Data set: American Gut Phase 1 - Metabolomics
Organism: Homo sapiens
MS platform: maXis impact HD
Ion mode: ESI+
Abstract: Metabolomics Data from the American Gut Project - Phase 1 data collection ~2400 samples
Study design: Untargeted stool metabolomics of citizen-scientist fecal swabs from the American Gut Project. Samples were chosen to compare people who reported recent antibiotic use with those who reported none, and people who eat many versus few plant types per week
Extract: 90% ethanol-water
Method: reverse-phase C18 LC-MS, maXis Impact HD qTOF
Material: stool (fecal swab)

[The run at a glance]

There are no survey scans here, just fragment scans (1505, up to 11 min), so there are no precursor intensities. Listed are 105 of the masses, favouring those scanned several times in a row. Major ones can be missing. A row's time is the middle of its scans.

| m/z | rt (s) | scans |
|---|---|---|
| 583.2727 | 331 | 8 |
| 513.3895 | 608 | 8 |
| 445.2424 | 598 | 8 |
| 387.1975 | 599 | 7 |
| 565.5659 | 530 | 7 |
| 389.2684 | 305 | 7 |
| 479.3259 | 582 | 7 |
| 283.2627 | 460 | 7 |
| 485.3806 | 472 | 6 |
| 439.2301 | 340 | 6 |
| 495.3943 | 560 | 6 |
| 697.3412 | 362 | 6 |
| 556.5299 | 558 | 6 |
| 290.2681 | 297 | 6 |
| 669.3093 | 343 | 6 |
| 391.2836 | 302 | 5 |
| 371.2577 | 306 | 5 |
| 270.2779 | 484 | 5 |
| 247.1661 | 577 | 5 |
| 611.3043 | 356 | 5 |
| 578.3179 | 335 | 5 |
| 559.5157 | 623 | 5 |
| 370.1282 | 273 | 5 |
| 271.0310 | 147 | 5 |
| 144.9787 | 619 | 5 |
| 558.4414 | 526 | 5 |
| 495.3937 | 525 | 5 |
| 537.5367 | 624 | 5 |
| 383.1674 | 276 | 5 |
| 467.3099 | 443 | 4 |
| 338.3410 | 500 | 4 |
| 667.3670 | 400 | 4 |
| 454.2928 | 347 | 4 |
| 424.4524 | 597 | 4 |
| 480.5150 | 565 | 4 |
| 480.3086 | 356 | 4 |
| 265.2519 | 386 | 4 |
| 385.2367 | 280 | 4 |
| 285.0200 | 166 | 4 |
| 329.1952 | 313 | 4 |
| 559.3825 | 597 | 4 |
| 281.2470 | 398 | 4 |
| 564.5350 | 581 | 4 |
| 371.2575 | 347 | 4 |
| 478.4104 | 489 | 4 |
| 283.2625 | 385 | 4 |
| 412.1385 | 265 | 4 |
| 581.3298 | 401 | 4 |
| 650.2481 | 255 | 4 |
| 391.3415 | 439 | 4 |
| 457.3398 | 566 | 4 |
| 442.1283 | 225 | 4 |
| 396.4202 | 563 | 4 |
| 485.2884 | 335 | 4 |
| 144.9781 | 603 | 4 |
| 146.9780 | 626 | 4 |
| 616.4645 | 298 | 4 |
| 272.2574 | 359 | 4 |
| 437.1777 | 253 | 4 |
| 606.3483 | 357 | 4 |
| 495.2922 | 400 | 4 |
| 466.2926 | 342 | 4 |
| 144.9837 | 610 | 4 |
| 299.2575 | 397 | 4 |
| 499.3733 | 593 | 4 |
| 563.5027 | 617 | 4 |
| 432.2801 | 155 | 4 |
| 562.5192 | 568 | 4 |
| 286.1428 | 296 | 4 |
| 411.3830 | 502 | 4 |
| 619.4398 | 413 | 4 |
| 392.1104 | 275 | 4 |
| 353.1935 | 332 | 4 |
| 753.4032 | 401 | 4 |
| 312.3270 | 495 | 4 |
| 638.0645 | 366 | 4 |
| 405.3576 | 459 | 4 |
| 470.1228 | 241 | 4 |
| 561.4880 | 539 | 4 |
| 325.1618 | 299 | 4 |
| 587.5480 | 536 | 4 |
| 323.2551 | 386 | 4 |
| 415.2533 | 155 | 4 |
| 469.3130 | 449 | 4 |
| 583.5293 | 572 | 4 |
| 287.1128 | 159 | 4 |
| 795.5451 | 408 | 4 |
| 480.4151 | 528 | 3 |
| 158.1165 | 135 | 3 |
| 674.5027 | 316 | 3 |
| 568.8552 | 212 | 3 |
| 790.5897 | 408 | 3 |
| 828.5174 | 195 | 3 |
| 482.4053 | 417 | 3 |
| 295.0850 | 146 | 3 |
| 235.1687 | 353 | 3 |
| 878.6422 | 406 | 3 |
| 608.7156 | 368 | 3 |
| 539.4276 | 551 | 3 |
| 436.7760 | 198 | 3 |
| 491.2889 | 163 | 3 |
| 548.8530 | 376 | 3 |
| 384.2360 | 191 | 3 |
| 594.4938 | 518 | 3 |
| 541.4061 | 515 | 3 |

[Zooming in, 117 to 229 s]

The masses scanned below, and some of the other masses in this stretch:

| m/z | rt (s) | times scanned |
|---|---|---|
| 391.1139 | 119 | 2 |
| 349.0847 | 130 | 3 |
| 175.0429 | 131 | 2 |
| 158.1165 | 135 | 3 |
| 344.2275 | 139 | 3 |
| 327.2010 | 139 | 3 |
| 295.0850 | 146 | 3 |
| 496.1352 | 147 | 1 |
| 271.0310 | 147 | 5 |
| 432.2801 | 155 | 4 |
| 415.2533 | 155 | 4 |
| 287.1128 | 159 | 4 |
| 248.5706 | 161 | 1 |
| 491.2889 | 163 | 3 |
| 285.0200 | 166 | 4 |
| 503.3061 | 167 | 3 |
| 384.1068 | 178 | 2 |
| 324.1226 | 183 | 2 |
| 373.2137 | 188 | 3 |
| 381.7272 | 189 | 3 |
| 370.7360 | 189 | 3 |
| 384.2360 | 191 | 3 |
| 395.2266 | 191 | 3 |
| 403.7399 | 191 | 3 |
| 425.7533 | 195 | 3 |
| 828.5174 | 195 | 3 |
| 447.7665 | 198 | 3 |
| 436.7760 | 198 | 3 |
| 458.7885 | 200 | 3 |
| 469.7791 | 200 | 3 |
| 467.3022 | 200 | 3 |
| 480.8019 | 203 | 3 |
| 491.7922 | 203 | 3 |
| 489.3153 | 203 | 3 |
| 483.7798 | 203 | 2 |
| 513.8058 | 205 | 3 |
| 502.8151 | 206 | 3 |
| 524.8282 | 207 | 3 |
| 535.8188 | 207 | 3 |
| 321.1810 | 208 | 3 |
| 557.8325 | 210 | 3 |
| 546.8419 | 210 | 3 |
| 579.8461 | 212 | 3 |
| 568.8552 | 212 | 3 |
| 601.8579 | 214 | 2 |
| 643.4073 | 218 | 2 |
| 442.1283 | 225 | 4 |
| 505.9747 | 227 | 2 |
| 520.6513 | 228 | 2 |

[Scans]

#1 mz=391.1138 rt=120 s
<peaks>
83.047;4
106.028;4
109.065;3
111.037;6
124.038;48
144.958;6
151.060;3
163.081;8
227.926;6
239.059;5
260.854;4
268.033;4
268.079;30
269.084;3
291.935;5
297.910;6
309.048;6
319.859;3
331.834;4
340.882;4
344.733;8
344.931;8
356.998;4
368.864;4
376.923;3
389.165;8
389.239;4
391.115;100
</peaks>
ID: [M+H]+ of C18H18N2O8; best candidate, uncertain: O=C(OC1C(O)C(O)C(OC(=O)c2cccnc2)C(O)C1O)c1cccnc1.
Structure candidates for C18H18N2O8 [M+H]+, most likely first:
- O=C(OC1C(O)C(O)C(OC(=O)c2cccnc2)C(O)C1O)c1cccnc1: 0.68
- not listed: 0.32

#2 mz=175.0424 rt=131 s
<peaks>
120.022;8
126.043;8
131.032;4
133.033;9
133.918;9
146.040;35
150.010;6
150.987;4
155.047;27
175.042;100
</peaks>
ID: Tentative composition C7H11O3S+. Another ion of the same compound would help confirm this.

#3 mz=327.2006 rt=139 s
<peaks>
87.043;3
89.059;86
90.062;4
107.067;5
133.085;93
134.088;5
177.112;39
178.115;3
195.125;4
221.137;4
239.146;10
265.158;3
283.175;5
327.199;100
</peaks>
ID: heptaethylene glycol, OCCOCCOCCOCCOCCOCCOCCO; C14H30O8, [M+H]+. No standard was run. Likely class: Organooxygen compounds.
Structure candidates for C14H30O8 [M+H]+, most likely first:
- heptaethylene glycol, OCCOCCOCCOCCOCCOCCOCCO: 0.95
- not listed: 0.05

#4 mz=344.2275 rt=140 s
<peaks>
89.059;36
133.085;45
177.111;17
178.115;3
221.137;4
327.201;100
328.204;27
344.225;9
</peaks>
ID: Comes out with scan 3, and together they fit one molecule, C14H30O8, as [M+H]+ there and [M+NH4]+ here. heptaethylene glycol, OCCOCCOCCOCCOCCOCCOCCO; C14H30O8, [M+NH4]+. No standard was run. Likely class: Organooxygen compounds.
Structure candidates for C14H30O8 [M+NH4]+, most likely first:
- heptaethylene glycol, OCCOCCOCCOCCOCCOCCOCCO: 0.97
- not listed: 0.03

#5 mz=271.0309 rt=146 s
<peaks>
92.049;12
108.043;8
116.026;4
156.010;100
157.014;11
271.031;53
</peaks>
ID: Putatively sulfamethizole (C9H10N4O2S2, [M+H]+): Cc1nnc(NS(=O)(=O)c2ccc(N)cc2)s1

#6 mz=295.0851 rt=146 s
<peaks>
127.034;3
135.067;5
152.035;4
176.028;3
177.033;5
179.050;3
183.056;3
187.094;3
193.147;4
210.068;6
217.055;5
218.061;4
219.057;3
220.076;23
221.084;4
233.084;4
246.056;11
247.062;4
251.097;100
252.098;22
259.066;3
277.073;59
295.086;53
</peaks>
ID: Likely formula C12H14N4O3S ([M+H]+, ion C12H15N4O3S+).

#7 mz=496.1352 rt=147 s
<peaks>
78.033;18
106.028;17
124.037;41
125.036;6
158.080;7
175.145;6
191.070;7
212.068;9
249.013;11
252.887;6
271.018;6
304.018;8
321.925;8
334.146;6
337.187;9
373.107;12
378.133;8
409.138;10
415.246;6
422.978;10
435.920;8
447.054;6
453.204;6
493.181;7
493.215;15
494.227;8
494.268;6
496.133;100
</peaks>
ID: Small ions: 78.033 C5H4N+. Formula candidates: C22H27NO10P+, score 0.14. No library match.

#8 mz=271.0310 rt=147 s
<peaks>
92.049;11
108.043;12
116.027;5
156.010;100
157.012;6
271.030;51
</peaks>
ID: [M+H]+ of sulfamethizole (C9H10N4O2S2); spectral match. Cc1nnc(NS(=O)(=O)c2ccc(N)cc2)s1

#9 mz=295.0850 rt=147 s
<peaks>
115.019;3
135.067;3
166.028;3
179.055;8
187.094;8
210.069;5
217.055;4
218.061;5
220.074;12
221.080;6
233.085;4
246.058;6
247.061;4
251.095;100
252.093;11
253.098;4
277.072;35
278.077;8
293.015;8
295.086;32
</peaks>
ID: Likely formula C12H14N4O3S ([M+H]+, ion C12H15N4O3S+).

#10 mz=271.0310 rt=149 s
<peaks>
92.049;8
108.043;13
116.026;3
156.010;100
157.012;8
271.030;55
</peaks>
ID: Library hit: sulfamethizole; C9H10N4O2S2; [M+H]+; Cc1nnc(NS(=O)(=O)c2ccc(N)cc2)s1.

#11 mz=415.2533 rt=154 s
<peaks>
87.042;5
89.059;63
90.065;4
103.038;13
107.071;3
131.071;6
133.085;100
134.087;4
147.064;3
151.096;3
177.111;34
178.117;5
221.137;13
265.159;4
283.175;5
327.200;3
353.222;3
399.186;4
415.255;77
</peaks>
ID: Putatively Nonaethylene glycol (C18H38O10, [M+H]+): OCCOCCOCCOCCOCCOCCOCCOCCOCCO

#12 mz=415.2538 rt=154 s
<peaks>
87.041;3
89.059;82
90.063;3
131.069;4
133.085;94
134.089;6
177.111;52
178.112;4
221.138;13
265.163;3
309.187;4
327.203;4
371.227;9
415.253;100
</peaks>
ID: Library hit: Nonaethylene glycol; C18H38O10; [M+H]+; OCCOCCOCCOCCOCCOCCOCCOCCOCCO.

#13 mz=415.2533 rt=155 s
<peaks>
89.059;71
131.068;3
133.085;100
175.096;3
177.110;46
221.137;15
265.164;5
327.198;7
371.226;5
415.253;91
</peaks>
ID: C18H38O10, seen as [M+H]+. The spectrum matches Nonaethylene glycol, OCCOCCOCCOCCOCCOCCOCCOCCOCCO (MSI level 2).

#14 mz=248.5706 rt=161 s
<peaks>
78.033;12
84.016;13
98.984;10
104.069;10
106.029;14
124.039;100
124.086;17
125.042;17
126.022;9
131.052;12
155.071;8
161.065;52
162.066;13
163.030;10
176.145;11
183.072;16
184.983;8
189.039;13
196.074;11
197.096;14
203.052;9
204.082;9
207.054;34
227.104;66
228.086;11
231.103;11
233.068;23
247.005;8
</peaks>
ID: Formula: undetermined. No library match.

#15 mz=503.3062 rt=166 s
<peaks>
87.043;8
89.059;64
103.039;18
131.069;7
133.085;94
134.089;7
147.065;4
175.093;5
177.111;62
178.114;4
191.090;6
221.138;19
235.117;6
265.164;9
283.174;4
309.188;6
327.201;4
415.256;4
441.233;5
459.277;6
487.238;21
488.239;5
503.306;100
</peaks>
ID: C22H46O12, [M+H]+: undecaethylene glycol or an isomer (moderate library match). OCCOCCOCCOCCOCCOCCOCCOCCOCCOCCOCCO

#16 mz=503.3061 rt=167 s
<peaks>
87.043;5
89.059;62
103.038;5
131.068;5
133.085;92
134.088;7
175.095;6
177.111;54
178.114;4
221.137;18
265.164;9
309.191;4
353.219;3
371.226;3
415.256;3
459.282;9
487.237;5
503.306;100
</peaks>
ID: undecaethylene glycol, C22H46O12, [M+H]+, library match (level 2). SMILES OCCOCCOCCOCCOCCOCCOCCOCCOCCOCCOCCO

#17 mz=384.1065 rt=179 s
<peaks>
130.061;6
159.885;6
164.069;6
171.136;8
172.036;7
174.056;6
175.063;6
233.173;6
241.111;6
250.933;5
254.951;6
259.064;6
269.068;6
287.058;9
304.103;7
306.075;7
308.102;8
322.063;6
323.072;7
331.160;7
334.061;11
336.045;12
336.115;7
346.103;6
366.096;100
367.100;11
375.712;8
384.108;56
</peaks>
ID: Precursor loses H2O to 366.096. Likely formula C20H17NO7 ([M+H]+, ion C20H18NO7+). This scan alone may not settle the call.
Structure candidates for C20H17NO7 [M+H]+, most likely first:
- COc1ccc2c(c1OC)C(=O)OC2(O)C1=NCCc2cc3c(cc21)OCO3: 0.14
- chilenine, COc1ccc2c(c1OC)C(=O)N1CCc3cc4c(cc3C(=O)C21O)OCO4: 0.06
- not listed: 0.80

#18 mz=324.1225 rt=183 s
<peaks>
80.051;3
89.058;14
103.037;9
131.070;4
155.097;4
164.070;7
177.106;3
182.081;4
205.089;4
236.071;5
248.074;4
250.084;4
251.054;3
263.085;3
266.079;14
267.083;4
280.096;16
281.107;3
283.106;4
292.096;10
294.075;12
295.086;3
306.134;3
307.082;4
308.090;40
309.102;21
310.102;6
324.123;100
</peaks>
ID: The ion is C19H18NO4+.

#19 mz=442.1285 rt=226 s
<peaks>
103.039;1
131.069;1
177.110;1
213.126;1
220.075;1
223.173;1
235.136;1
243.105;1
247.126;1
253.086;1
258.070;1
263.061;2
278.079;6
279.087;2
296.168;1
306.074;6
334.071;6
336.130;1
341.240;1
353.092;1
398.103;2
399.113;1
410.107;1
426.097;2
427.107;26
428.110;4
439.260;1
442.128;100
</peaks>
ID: Tentative composition C26H20NO6+.

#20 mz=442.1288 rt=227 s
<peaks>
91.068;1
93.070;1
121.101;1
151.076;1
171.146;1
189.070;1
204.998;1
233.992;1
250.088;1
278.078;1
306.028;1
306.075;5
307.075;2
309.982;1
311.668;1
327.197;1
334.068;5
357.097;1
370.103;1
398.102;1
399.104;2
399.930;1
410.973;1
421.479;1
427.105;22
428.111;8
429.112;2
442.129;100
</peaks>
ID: Formula candidates: C18H24N3O8S+, score 0.11. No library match.

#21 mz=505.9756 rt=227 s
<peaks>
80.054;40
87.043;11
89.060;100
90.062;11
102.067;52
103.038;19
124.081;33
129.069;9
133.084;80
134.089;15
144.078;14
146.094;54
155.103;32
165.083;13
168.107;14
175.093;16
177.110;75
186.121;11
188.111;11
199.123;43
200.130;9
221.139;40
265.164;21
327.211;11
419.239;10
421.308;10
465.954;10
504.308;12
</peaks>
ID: Small ions: 129.069 C10H9+, 89.060 C4H9O2+, 87.043 C4H7O2+. Commonly read as 89.060 (polyethylene glycol unit), though other structures fit. Formula: undetermined. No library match.

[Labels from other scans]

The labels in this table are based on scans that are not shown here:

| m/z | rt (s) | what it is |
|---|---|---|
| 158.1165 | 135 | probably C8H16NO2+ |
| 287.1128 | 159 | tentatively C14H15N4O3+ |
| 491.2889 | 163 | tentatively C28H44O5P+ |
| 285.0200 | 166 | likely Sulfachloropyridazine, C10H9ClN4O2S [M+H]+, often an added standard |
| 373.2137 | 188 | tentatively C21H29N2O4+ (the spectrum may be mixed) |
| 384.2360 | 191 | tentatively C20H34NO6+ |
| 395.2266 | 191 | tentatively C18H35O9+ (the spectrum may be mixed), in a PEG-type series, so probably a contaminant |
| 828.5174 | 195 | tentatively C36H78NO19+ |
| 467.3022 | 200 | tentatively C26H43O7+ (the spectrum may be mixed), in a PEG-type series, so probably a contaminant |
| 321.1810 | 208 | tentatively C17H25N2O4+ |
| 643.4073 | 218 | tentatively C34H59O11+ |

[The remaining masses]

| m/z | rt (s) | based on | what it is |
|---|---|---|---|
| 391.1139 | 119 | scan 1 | tentatively O=C(OC1C(O)C(O)C(OC(=O)c2cccnc2)C(O)C1O)c1cccnc1, C18H18N2O8 [M+H]+ |
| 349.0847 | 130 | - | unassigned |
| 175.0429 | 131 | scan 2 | tentatively C7H11O3S+ |
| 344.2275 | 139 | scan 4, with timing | probably [M+NH4]+ of the molecule that gives 327.2010 (heptaethylene glycol), usually a lab contaminant |
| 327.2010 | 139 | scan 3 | heptaethylene glycol, C14H30O8 [M+H]+, usually a lab contaminant |
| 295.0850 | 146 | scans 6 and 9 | probably C12H14N4O3S [M+H]+ |
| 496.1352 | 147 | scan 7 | unassigned |
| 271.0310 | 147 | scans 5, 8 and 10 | putatively sulfamethizole, C9H10N4O2S2 [M+H]+, often an added standard |
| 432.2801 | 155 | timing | probably [M+NH4]+ of the molecule that gives 415.2533 (putatively Nonaethylene glycol), usually a lab contaminant |
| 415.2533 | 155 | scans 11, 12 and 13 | putatively Nonaethylene glycol, C18H38O10 [M+H]+, usually a lab contaminant |
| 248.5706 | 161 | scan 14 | unassigned |
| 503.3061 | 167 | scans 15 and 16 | putatively undecaethylene glycol, C22H46O12 [M+H]+, usually a lab contaminant |
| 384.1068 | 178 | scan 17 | probably C20H17NO7 [M+H]+ |
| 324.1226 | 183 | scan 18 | C19H18NO4+ |
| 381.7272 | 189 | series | probably a PEG-type polymer or detergent, one of a series 44.026 Da apart in neutral mass |
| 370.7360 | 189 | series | probably a PEG-type polymer or detergent, one of a series 44.026 Da apart in neutral mass |
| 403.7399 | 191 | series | probably a PEG-type polymer or detergent, one of a series 44.026 Da apart in neutral mass |
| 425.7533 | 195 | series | probably a PEG-type polymer or detergent, one of a series 44.026 Da apart in neutral mass |
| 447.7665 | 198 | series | probably a PEG-type polymer or detergent, one of a series 44.026 Da apart in neutral mass |
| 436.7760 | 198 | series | probably a PEG-type polymer or detergent, one of a series 44.026 Da apart in neutral mass |
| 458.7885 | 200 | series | probably a PEG-type polymer or detergent, one of a series 44.026 Da apart in neutral mass |
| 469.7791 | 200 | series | probably a PEG-type polymer or detergent, one of a series 44.026 Da apart in neutral mass |
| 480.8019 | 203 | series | probably a PEG-type polymer or detergent, one of a series 44.026 Da apart in neutral mass |
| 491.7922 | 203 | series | probably a PEG-type polymer or detergent, one of a series 44.026 Da apart in neutral mass |
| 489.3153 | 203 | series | probably a PEG-type polymer or detergent, one of a series 44.026 Da apart in neutral mass |
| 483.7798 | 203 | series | probably a PEG-type polymer or detergent, one of a series 44.026 Da apart in neutral mass |
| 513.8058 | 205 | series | probably a PEG-type polymer or detergent, one of a series 44.026 Da apart in neutral mass |
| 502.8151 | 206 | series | probably a PEG-type polymer or detergent, one of a series 44.026 Da apart in neutral mass |
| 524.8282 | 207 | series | probably a PEG-type polymer or detergent, one of a series 44.026 Da apart in neutral mass |
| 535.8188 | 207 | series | probably a PEG-type polymer or detergent, one of a series 44.026 Da apart in neutral mass |
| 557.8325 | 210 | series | probably a PEG-type polymer or detergent, one of a series 44.026 Da apart in neutral mass |
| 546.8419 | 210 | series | probably a PEG-type polymer or detergent, one of a series 44.026 Da apart in neutral mass |
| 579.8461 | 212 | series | probably a PEG-type polymer or detergent, one of a series 44.026 Da apart in neutral mass |
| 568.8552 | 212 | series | probably a PEG-type polymer or detergent, one of a series 44.026 Da apart in neutral mass |
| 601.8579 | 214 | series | probably a PEG-type polymer or detergent, one of a series 44.026 Da apart in neutral mass |
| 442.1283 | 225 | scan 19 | tentatively C26H20NO6+ |
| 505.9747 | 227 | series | probably a PEG-type polymer or detergent, one of a series 44.026 Da apart in neutral mass |
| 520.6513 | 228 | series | probably a PEG-type polymer or detergent, one of a series 44.026 Da apart in neutral mass |

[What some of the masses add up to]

- At 139 s, 2 masses probably come from one molecule, heptaethylene glycol (C14H30O8), usually a lab contaminant: 327.2010 [M+H]+ and 344.2275 [M+NH4]+.
- At 155 s, 2 masses probably come from one molecule, putatively Nonaethylene glycol (C18H38O10), usually a lab contaminant: 415.2533 [M+H]+ and 432.2801 [M+NH4]+.